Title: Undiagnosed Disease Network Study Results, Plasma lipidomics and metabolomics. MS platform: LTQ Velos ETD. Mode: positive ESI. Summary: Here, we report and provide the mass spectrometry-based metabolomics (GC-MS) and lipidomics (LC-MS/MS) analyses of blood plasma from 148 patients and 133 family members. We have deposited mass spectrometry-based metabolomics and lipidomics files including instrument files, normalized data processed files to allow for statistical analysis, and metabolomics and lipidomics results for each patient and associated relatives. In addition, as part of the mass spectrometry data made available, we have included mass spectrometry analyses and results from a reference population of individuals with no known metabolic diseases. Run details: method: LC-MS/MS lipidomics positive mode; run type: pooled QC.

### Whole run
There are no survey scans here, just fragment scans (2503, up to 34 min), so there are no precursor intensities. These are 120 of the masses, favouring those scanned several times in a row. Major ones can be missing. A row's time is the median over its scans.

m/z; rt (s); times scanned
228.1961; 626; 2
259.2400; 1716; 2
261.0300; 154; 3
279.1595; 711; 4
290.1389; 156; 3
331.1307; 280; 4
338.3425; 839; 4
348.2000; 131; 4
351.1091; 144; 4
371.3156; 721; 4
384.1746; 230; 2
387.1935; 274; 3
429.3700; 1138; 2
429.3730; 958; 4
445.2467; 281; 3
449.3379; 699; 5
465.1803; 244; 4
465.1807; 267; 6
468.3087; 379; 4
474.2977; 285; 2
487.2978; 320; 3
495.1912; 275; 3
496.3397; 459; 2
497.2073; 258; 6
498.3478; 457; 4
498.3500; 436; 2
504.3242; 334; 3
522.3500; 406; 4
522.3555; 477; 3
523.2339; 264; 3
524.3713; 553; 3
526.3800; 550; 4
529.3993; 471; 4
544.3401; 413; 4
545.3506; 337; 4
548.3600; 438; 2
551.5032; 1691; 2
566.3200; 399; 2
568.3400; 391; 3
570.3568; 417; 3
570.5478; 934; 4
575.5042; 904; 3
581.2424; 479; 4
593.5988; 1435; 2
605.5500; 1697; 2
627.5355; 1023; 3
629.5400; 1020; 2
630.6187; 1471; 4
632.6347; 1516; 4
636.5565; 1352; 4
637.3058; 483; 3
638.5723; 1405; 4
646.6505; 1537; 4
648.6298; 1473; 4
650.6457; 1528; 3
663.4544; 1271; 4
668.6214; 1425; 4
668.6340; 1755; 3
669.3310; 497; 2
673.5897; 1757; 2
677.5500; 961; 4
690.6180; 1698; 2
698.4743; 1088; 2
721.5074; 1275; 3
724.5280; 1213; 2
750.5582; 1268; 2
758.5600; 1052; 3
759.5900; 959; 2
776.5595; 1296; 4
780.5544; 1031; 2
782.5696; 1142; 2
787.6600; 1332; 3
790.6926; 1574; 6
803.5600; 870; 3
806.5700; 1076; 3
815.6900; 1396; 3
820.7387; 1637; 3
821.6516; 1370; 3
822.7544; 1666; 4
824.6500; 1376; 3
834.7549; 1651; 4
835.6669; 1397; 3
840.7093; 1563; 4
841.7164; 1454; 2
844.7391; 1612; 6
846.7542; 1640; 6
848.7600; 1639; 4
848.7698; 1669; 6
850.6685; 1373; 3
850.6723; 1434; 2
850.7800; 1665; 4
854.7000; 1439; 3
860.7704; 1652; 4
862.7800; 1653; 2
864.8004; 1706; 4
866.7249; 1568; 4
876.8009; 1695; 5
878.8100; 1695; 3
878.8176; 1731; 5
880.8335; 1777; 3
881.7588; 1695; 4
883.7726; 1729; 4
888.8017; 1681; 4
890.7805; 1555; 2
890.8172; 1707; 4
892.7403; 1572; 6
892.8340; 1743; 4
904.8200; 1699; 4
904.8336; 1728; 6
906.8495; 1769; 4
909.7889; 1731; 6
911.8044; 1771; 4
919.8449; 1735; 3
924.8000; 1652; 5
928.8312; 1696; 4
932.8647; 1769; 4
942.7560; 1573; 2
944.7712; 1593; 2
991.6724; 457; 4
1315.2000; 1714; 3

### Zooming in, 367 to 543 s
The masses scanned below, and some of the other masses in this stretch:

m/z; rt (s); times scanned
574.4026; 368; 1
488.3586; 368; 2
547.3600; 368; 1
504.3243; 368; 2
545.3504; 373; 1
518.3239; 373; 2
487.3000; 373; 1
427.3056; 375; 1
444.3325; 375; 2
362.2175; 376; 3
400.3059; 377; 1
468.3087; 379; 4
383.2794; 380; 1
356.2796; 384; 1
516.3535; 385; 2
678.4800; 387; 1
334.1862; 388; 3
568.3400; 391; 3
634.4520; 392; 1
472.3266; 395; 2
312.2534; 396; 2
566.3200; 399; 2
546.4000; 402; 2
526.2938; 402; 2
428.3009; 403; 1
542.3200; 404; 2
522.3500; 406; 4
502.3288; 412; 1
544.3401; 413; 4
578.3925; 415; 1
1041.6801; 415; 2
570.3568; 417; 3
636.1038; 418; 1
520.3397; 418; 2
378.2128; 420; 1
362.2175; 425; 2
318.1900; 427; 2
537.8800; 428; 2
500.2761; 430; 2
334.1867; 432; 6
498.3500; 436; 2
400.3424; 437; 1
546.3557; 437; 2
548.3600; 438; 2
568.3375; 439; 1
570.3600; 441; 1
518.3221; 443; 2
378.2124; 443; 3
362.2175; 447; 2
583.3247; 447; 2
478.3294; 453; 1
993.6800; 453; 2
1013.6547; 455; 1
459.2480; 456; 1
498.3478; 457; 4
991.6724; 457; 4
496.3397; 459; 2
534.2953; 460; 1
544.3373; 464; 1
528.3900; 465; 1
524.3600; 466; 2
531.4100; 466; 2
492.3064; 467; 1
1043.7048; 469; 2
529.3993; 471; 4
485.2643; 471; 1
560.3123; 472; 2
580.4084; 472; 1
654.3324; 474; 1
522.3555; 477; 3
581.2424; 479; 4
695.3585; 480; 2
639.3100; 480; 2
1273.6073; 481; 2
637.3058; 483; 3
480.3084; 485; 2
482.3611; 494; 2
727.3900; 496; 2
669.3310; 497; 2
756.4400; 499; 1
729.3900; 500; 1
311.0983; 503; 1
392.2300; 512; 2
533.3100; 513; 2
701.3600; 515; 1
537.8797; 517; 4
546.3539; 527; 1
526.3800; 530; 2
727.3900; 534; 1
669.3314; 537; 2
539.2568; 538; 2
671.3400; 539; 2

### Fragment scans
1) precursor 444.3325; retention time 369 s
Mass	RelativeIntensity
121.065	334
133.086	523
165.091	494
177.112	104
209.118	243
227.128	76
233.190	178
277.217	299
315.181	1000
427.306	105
[M+NH4]+ of C24H42O6, probably CC(C)(C)CC(C)(C)c1ccc(OCCOCCOCCOCCOCCO)cc1. Likely class: Benzene and substituted derivatives.
Ranked candidates for C24H42O6 [M+NH4]+: CC(C)(C)CC(C)(C)c1ccc(OCCOCCOCCOCCOCCO)cc1, p=0.71 | CCCCCC(C)(C)c1ccc(OCCOCCOCCOCCOCCO)cc1, p=0.04 | not listed, p=0.25
Annotated peaks: 427.306: C24H43O6+ | 315.181: C16H27O6+ | 233.190: C16H25O+ | 227.128: C12H19O4+ | 209.118: C12H17O3+ | 165.091: C10H13O2+ | 121.065: C8H9O+

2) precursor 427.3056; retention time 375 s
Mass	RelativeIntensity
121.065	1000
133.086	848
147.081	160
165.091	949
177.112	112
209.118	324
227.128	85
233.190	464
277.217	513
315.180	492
Elutes with scan 1, and together they fit one molecule, C24H42O6, as [M+NH4]+ there and [M+H]+ here. Tentatively CC(C)(C)CC(C)(C)c1ccc(OCCOCCOCCOCCOCCO)cc1 (C24H42O6, [M+H]+). Likely class: Benzene and substituted derivatives.
Ranked candidates for C24H42O6 [M+H]+: CC(C)(C)CC(C)(C)c1ccc(OCCOCCOCCOCCOCCO)cc1, p=0.69 | CCCCCC(C)(C)c1ccc(OCCOCCOCCOCCOCCO)cc1, p=0.04 | not listed, p=0.27
Annotated peaks: 315.180: C16H27O6+ | 277.217: C18H29O2+ | 233.190: C16H25O+ | 227.128: C12H19O4+ | 209.118: C12H17O3+ | 165.091: C10H13O2+ | 147.081: C10H11O+ | 121.065: C8H9O+

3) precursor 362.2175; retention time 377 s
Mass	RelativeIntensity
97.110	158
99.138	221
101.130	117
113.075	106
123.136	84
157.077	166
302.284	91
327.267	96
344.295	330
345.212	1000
Ion formula C17H32NO7+; adduct and structure open. A better scan would help confirm this.

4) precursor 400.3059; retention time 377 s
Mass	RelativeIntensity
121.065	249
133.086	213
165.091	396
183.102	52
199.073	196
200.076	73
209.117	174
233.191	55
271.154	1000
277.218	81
[M+NH4]+ of C22H38O5, probably Triton X-45(n=4), CC(C)(C)CC(C)(C)c1ccc(OCCOCCOCCOCCO)cc1.
Ranked candidates for C22H38O5 [M+NH4]+: Triton X-45(n=4), CC(C)(C)CC(C)(C)c1ccc(OCCOCCOCCOCCO)cc1, p=0.73 | CCCCCC(C)(C)c1ccc(OCCOCCOCCOCCO)cc1, p=0.04 | not listed, p=0.23
Annotated peaks: 271.154: C14H23O5+ | 209.117: C12H17O3+ | 183.102: C10H15O3+ | 165.091: C10H13O2+ | 121.065: C8H9O+

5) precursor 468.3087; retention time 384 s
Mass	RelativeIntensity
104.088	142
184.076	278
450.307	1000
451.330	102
Ion formula C22H47NO7P+; adduct and structure open. A better scan would help confirm this. Some main peaks are unassigned, so the spectrum may be mixed.

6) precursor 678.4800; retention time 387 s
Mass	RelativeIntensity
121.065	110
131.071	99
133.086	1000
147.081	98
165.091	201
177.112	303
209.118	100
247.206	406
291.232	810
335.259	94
[M+NH4]+ of C35H64O11; a weak lead is CCCCCCCCCc1ccc(OCCOCCOCCOCCOCCOCCOCCOCCOCCOCCO)cc1 or something close to it. Likely class: Phenol ethers.
Ranked candidates for C35H64O11 [M+NH4]+: CCCCCCCCCc1ccc(OCCOCCOCCOCCOCCOCCOCCOCCOCCOCCO)cc1, p=0.34 | CC(C)CC(C)CC(C)c1ccc(OCCOCCOCCOCCOCCOCCOCCOCCOCCOCCO)cc1, p=0.06 | CCC(C)CCC(CC)c1ccc(OCCOCCOCCOCCOCCOCCOCCOCCOCCOCCO)cc1, p=0.06 | CCCCCCC(C)(C)c1ccc(OCCOCCOCCOCCOCCOCCOCCOCCOCCOCCO)cc1, p=0.04 | CC(C)CCCCCCc1ccc(OCCOCCOCCOCCOCCOCCOCCOCCOCCOCCO)cc1, p=0.03 | not listed, p=0.47
Annotated peaks: 335.259: C21H35O3+ | 291.232: C19H31O2+ | 247.206: C17H27O+ | 209.118: C12H17O3+ | 177.112: C8H17O4+ | 165.091: C10H13O2+ | 147.081: C10H11O+ | 133.086: C6H13O3+ | 131.071: C6H11O3+ | 121.065: C8H9O+

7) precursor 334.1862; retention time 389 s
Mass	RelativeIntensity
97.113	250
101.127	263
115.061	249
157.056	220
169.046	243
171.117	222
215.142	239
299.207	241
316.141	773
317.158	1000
Ion formula probably C15H28NO7+. A better scan would help confirm this.

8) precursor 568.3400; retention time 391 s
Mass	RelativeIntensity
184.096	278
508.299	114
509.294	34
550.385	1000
Ion formula C30H51NO7P+; adduct and structure open. A better scan would help confirm this. Some main peaks are unassigned, so the spectrum may be mixed.

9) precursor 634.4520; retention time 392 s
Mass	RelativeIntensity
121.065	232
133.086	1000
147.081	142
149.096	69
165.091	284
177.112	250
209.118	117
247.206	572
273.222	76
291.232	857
Tentatively Nonoxynol-9, CCCCCCCCCc1ccc(OCCOCCOCCOCCOCCOCCOCCOCCOCCO)cc1 (C33H60O10, [M+NH4]+). Likely class: Phenol ethers.
Ranked candidates for C33H60O10 [M+NH4]+: Nonoxynol-9, CCCCCCCCCc1ccc(OCCOCCOCCOCCOCCOCCOCCOCCOCCO)cc1, p=0.52 | CCC(C)CCC(CC)c1ccc(OCCOCCOCCOCCOCCOCCOCCOCCOCCO)cc1, p=0.07 | CCC(C)CC(C)(CC)c1ccc(OCCOCCOCCOCCOCCOCCOCCOCCOCCO)cc1, p=0.06 | CCCCCCC(C)(C)c1ccc(OCCOCCOCCOCCOCCOCCOCCOCCOCCO)cc1, p=0.05 | not listed, p=0.30
Annotated peaks: 291.232: C19H31O2+ | 273.222: C19H29O+ | 247.206: C17H27O+ | 209.118: C12H17O3+ | 177.112: C8H17O4+ | 165.091: C10H13O2+ | 149.096: C10H13O+ | 147.081: C10H11O+ | 133.086: C6H13O3+ | 121.065: C8H9O+

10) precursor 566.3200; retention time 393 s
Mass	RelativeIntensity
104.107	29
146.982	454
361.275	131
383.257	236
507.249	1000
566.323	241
Probably LPC 20:4, C28H50NO7P, as [M+Na]+.
Annotated peaks: 566.323: C28H50NNaO7P+ (precursor) | 507.249: C25H41NaO7P+ | 361.275: C23H37O3+ | 146.982: C2H5NaO4P+

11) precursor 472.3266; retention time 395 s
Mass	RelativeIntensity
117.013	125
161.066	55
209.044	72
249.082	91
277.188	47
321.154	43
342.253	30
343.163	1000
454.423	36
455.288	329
Ion formula C25H46NO7+; adduct and structure open. A better scan would help confirm this.

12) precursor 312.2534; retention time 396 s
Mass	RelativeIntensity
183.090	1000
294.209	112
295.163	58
Ion formula C18H34NO3+; adduct and structure open. A better scan would help confirm this.

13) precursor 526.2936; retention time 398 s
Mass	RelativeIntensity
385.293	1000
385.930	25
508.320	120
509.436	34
Ion formula probably C30H36N7O2+. A better scan would help confirm this. Some main peaks are unassigned, so the spectrum may be mixed.

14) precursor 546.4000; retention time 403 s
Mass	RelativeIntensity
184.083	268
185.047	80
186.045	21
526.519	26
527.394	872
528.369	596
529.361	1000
Ion formula C29H56NO8+; adduct and structure open. A better scan would help confirm this.

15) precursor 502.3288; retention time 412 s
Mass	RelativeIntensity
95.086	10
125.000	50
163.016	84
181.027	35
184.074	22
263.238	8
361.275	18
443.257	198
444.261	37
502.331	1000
Probably LPC O-18:4, C26H48NO6P, as [M+H]+.
Annotated peaks: 502.331: C26H49NO6P+ (precursor) | 443.257: C23H40O6P+ | 361.275: C23H37O3+ | 263.238: C18H31O+ | 184.074: C5H15NO4P+ | 181.027: C5H10O5P+ | 163.016: C5H8O4P+ | 125.000: C2H6O4P+ | 95.086: C7H11+

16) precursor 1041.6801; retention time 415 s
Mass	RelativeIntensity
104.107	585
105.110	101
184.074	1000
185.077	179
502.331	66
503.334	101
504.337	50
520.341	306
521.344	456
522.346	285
Ion formula probably C52H101N2O14P2+. The selected precursor is its M+2 isotope peak.

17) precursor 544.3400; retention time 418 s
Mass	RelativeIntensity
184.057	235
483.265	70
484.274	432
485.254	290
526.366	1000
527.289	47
Ion formula probably C28H51NO7P+. A better scan would help confirm this. Some main peaks are unassigned, so the spectrum may be mixed.

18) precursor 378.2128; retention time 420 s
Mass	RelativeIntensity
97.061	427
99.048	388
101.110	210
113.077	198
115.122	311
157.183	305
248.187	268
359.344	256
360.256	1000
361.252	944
Ion formula probably C17H32NO8+. A better scan would help confirm this.

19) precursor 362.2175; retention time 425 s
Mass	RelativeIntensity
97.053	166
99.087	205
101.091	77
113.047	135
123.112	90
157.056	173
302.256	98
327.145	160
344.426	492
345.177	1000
Ion formula C17H32NO7+; adduct and structure open. A better scan would help confirm this.

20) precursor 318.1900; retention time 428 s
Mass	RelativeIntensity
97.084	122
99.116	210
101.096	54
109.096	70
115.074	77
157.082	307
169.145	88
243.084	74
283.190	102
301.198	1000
Ion formula C15H28NO6+; adduct and structure open. A better scan would help confirm this. Some main peaks are unassigned, so the spectrum may be mixed.

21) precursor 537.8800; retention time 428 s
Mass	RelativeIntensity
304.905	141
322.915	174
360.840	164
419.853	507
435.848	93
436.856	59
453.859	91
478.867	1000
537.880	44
Likely inorganic or metal-containing ion.

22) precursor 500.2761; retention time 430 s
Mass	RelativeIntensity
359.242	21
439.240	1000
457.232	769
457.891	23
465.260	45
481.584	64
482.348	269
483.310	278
Ion formula C23H44NNaO7P+; adduct and structure open. A better scan would help confirm this.

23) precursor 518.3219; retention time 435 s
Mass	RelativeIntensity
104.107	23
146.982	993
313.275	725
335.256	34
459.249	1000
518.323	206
A weak lead: LPC 16:0, C24H50NO7P, [M+Na]+.
Annotated peaks: 518.323: C24H50NNaO7P+ (precursor) | 459.249: C21H41NaO7P+ | 313.275: C19H37O3+ | 146.982: C2H5NaO4P+

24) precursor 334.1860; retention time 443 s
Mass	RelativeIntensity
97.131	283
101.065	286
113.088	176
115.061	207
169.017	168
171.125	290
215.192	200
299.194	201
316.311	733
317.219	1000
Ion formula C15H28NO7+; adduct and structure open. A better scan would help confirm this.

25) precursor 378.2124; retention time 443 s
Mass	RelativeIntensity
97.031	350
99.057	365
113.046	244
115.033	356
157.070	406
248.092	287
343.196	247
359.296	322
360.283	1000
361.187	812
Precursor loses NH3 to 361.187.

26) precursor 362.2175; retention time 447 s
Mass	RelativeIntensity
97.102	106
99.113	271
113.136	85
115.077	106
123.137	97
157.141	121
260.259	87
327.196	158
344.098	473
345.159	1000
Ion formula C17H32NO7+; adduct and structure open. A better scan would help confirm this.

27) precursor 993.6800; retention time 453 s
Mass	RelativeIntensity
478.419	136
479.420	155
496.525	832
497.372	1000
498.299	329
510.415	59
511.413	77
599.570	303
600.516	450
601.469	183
Ion formula probably C48H101N2O14P2+. The selected precursor is its M+2 isotope peak.

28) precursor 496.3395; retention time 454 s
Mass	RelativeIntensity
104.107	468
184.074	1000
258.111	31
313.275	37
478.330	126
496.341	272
lysophosphatidylcholine; LPC 16:0; C24H50NO7P; [M+H]+. Branching and the place of the chain on the backbone are not determined.
Annotated peaks: 496.341: C24H51NO7P+ (precursor) | 478.330: C24H49NO6P+ | 184.074: C5H15NO4P+ | 104.107: C5H14NO+

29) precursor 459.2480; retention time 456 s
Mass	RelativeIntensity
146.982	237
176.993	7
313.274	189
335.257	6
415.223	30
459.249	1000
[M+Na]+ of C21H41O7P; a weak lead is C=COP(=O)(O)OCC(O)COC(=O)CCCCCCCCCCCCCCC or something close to it. Likely class: Glycerophospholipids.
Ranked candidates for C21H41O7P [M+Na]+: C=COP(=O)(O)OCC(O)COC(=O)CCCCCCCCCCCCCCC, p=0.25 | CCCCCCCCCCCCCCCC(=O)OCC(O)COP1(=O)OCCO1 (in silico), p=0.10 | not listed, p=0.65
Annotated peaks: 459.249: C21H41NaO7P+ (precursor) | 313.274: C19H37O3+ | 146.982: C2H5NaO4P+

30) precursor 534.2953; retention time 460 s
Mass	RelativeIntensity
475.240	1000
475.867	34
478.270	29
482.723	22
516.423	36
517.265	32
Comes out with scan 28, and together they fit one molecule, C24H50NO7P, as [M+H]+ there and [M+K]+ here. The ion is then C24H50KNO7P+.

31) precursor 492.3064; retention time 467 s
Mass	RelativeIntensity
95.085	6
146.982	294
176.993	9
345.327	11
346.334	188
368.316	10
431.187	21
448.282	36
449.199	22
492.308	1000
Formula candidates: C22H48NNaO7P+ 0.36.

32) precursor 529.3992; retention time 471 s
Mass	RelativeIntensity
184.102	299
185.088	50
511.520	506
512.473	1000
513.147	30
Ion formula probably C32H53N2O4+. A better scan would help confirm this. Some main peaks are unassigned, so the spectrum may be mixed.

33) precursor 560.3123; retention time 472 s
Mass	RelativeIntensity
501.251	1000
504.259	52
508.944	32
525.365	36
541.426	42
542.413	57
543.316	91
Ion formula C26H52KNO7P+; adduct and structure open. A better scan would help confirm this. Some main peaks are unassigned, so the spectrum may be mixed.

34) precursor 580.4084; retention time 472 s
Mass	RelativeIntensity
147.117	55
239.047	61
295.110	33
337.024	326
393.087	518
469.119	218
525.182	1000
Ion formula probably C28H59N3O7P+. A better scan would help confirm this. Some main peaks are unassigned, so the spectrum may be mixed.

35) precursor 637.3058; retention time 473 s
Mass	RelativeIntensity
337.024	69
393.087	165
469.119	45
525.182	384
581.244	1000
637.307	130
Ion formula probably C33H51O8P2+. This ion alone may not settle the call.
Annotated peaks: 637.307: C33H51O8P2+ (precursor) | 581.244: C29H43O8P2+ | 525.182: C25H35O8P2+ | 469.119: C21H27O8P2+ | 393.087: C15H23O8P2+ | 337.024: C11H15O8P2+

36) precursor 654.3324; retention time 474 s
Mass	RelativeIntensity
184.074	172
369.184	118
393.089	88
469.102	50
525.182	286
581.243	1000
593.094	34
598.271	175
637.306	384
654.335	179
Ion formula probably C33H54NO8P2+.
Ranked candidates for C33H50O8P2 [M+NH4]+: CC(C)(C)c1ccc(OP2(=O)OCC3(CO2)COP(=O)(Oc2ccc(C(C)(C)C)cc2C(C)(C)C)OC3)c(C(C)(C)C)c1, p=0.33 | not listed, p=0.67
Annotated peaks: 654.335: C33H54NO8P2+ (precursor) | 637.306: C33H51O8P2+ | 598.271: C29H46NO8P2+ | 581.243: C29H43O8P2+ | 525.182: C25H35O8P2+ | 393.089: C15H23O8P2+ | 369.184: C19H30O5P+ | 184.074: C5H15NO4P+

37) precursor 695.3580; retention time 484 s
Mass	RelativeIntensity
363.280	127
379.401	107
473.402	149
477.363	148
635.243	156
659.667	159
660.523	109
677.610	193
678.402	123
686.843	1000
Ion formula probably C35H57N2O8P2+. This ion alone may not settle the call.

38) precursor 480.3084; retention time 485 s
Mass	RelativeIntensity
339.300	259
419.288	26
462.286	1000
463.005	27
Ion formula probably C23H47NO7P+. A better scan would help confirm this. Some main peaks are unassigned, so the spectrum may be mixed.

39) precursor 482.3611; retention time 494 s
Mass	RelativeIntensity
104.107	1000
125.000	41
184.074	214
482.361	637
Probably LPC O-16:0, C24H52NO6P, as [M+H]+.
Annotated peaks: 482.361: C24H53NO6P+ (precursor) | 184.074: C5H15NO4P+ | 125.000: C2H6O4P+ | 104.107: C5H14NO+

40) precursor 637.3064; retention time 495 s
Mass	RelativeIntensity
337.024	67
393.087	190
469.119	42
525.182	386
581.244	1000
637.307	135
Ion formula probably C33H51O8P2+. This ion alone may not settle the call.
Annotated peaks: 637.307: C33H51O8P2+ (precursor) | 581.244: C29H43O8P2+ | 525.182: C25H35O8P2+ | 469.119: C21H27O8P2+ | 393.087: C15H23O8P2+ | 337.024: C11H15O8P2+

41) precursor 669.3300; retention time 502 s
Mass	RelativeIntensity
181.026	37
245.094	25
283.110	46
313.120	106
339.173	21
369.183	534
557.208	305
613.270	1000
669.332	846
Precursor loses C4H8 to 613.270. Formula candidates: C41H46N2NaO5+ 0.41.

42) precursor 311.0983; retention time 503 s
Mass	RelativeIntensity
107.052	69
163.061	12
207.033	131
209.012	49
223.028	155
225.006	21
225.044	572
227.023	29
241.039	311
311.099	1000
Likely siloxane background ion.

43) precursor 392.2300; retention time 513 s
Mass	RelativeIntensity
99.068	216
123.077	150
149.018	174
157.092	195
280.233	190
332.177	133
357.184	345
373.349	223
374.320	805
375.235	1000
Ion formula probably C18H34NO8+. A better scan would help confirm this.

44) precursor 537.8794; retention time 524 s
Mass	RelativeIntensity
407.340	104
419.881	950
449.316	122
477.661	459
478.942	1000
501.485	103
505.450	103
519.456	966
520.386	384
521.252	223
Likely inorganic or metal-containing ion. A better scan would help confirm this.

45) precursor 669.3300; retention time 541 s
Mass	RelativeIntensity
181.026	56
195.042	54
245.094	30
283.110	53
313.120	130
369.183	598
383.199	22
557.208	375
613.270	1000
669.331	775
Precursor loses C4H8 to 613.270. Formula candidates: C41H46N2NaO5+ 0.43.

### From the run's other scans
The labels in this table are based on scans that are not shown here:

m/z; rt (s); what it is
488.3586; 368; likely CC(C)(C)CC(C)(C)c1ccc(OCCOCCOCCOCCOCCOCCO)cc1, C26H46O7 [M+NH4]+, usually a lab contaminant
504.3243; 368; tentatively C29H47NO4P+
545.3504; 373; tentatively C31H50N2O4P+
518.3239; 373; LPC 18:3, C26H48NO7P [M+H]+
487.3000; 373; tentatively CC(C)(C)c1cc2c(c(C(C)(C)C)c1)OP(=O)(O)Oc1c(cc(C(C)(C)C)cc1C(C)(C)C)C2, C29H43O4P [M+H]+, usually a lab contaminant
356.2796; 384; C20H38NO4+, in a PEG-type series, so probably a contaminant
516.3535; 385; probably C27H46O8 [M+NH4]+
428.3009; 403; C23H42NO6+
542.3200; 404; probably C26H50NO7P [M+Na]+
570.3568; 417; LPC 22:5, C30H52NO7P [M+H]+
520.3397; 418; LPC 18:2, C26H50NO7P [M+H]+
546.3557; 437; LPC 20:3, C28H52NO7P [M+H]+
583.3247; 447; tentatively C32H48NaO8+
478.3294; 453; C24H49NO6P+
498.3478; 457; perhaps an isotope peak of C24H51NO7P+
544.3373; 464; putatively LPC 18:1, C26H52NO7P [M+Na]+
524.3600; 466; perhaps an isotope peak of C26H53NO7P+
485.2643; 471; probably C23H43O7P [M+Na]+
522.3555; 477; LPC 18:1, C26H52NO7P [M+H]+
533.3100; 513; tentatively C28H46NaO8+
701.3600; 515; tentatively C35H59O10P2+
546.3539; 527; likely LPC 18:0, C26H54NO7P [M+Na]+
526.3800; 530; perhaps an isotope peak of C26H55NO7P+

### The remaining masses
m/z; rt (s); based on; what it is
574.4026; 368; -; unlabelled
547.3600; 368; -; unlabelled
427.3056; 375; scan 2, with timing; probably [M+H]+ of the molecule that gives 444.3325 (likely CC(C)(C)CC(C)(C)c1ccc(OCCOCCOCCOCCOCCO)cc1), usually a lab contaminant
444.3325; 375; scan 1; likely CC(C)(C)CC(C)(C)c1ccc(OCCOCCOCCOCCOCCO)cc1, C24H42O6 [M+NH4]+, usually a lab contaminant
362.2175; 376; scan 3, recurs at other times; probably C17H32NO7+ (perhaps background, or a peak's tail)
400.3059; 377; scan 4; likely Triton X-45(n=4), C22H38O5 [M+NH4]+, usually a lab contaminant
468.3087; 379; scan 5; probably C22H47NO7P+ (the spectrum may be mixed)
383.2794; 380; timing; probably [M+H]+ of the molecule that gives 400.3059 (likely Triton X-45(n=4)), usually a lab contaminant
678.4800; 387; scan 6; tentatively CCCCCCCCCc1ccc(OCCOCCOCCOCCOCCOCCOCCOCCOCCOCCO)cc1 or an isomer, C35H64O11 [M+NH4]+, usually a lab contaminant
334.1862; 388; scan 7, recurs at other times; tentatively C15H28NO7+ (perhaps background, or a peak's tail)
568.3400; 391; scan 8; probably C30H51NO7P+ (the spectrum may be mixed)
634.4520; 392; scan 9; tentatively Nonoxynol-9, C33H60O10 [M+NH4]+, usually a lab contaminant
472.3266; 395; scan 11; probably C25H46NO7+
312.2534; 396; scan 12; probably C18H34NO3+, in a PEG-type series, so probably a contaminant
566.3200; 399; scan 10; likely LPC 20:4, C28H50NO7P [M+Na]+
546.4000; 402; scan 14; probably C29H56NO8+
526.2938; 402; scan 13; tentatively C30H36N7O2+ (the spectrum may be mixed)
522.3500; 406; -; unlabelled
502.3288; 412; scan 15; likely LPC O-18:4, C26H48NO6P [M+H]+
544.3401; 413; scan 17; tentatively C28H51NO7P+ (the spectrum may be mixed)
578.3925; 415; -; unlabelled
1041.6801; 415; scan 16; perhaps an isotope peak of C52H101N2O14P2+
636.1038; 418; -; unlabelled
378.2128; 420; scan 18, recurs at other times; tentatively C17H32NO8+ (perhaps background, or a peak's tail)
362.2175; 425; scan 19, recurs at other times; probably C17H32NO7+ (perhaps background, or a peak's tail)
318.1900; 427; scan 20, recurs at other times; probably C15H28NO6+ (the spectrum may be mixed) (perhaps background, or a peak's tail)
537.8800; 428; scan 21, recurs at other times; probably an inorganic or metal-containing ion (perhaps background, or a peak's tail)
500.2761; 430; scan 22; probably C23H44NNaO7P+
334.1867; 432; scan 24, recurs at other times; probably C15H28NO7+ (perhaps background, or a peak's tail)
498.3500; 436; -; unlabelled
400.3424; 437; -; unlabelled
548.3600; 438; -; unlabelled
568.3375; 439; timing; probably [M+Na]+ of the molecule that gives 546.3557 (LPC 20:3)
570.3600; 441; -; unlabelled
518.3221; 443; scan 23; tentatively LPC 16:0, C24H50NO7P [M+Na]+
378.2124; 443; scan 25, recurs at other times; unlabelled (perhaps background, or a peak's tail)
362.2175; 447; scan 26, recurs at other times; probably C17H32NO7+ (perhaps background, or a peak's tail)
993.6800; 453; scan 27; perhaps an isotope peak of C48H101N2O14P2+
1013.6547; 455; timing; probably [2M+Na]+ of the molecule that gives 496.3397 (LPC 16:0)
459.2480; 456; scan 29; tentatively C=COP(=O)(O)OCC(O)COC(=O)CCCCCCCCCCCCCCC or an isomer, C21H41O7P [M+Na]+
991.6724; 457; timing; probably [2M+H]+ of the molecule that gives 496.3397 (LPC 16:0)
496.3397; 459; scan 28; LPC 16:0, C24H50NO7P [M+H]+
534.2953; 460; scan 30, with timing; probably [M+K]+ of the molecule that gives 496.3397 (LPC 16:0)
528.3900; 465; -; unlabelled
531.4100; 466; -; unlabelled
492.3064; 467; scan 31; unlabelled
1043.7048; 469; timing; probably [2M+H]+ of the molecule that gives 544.3373 (putatively LPC 18:1)
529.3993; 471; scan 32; tentatively C32H53N2O4+ (the spectrum may be mixed)
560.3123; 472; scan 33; probably C26H52KNO7P+ (the spectrum may be mixed)
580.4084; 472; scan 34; tentatively C28H59N3O7P+ (the spectrum may be mixed)
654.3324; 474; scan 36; tentatively C33H54NO8P2+
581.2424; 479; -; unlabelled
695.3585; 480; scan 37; tentatively C35H57N2O8P2+
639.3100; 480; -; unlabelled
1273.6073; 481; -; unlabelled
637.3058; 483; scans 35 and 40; tentatively C33H51O8P2+
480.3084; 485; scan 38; tentatively C23H47NO7P+ (the spectrum may be mixed)
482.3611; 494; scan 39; likely LPC O-16:0, C24H52NO6P [M+H]+
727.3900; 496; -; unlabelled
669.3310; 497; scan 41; unlabelled
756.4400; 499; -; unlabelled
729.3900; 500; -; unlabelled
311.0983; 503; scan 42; probably a siloxane background ion
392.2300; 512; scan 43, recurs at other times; tentatively C18H34NO8+ (perhaps background, or a peak's tail)
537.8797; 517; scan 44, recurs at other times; probably an inorganic or metal-containing ion (perhaps background, or a peak's tail)
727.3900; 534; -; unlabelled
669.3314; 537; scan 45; unlabelled
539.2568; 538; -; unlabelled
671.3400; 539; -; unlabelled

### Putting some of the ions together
- At 375 s, 2 masses probably come from one molecule, likely CC(C)(C)CC(C)(C)c1ccc(OCCOCCOCCOCCOCCO)cc1 (C24H42O6), usually a lab contaminant: 444.3325 [M+NH4]+ and 427.3056 [M+H]+.
- At 377 s, 2 masses probably come from one molecule, likely Triton X-45(n=4) (C22H38O5), usually a lab contaminant: 400.3059 [M+NH4]+ and 383.2794 [M+H]+.
- At 437 s, 2 masses probably come from one molecule, LPC 20:3 (C28H52NO7P): 546.3557 [M+H]+ and 568.3375 [M+Na]+.
- At 459 s, 4 masses probably come from one molecule, LPC 16:0 (C24H50NO7P): 496.3397 [M+H]+, 534.2953 [M+K]+, 991.6724 [2M+H]+ and 1013.6547 [2M+Na]+.
- At 464 s, 2 masses probably come from one molecule, putatively LPC 18:1 (C26H52NO7P): 544.3373 [M+Na]+ and 1043.7048 [2M+H]+.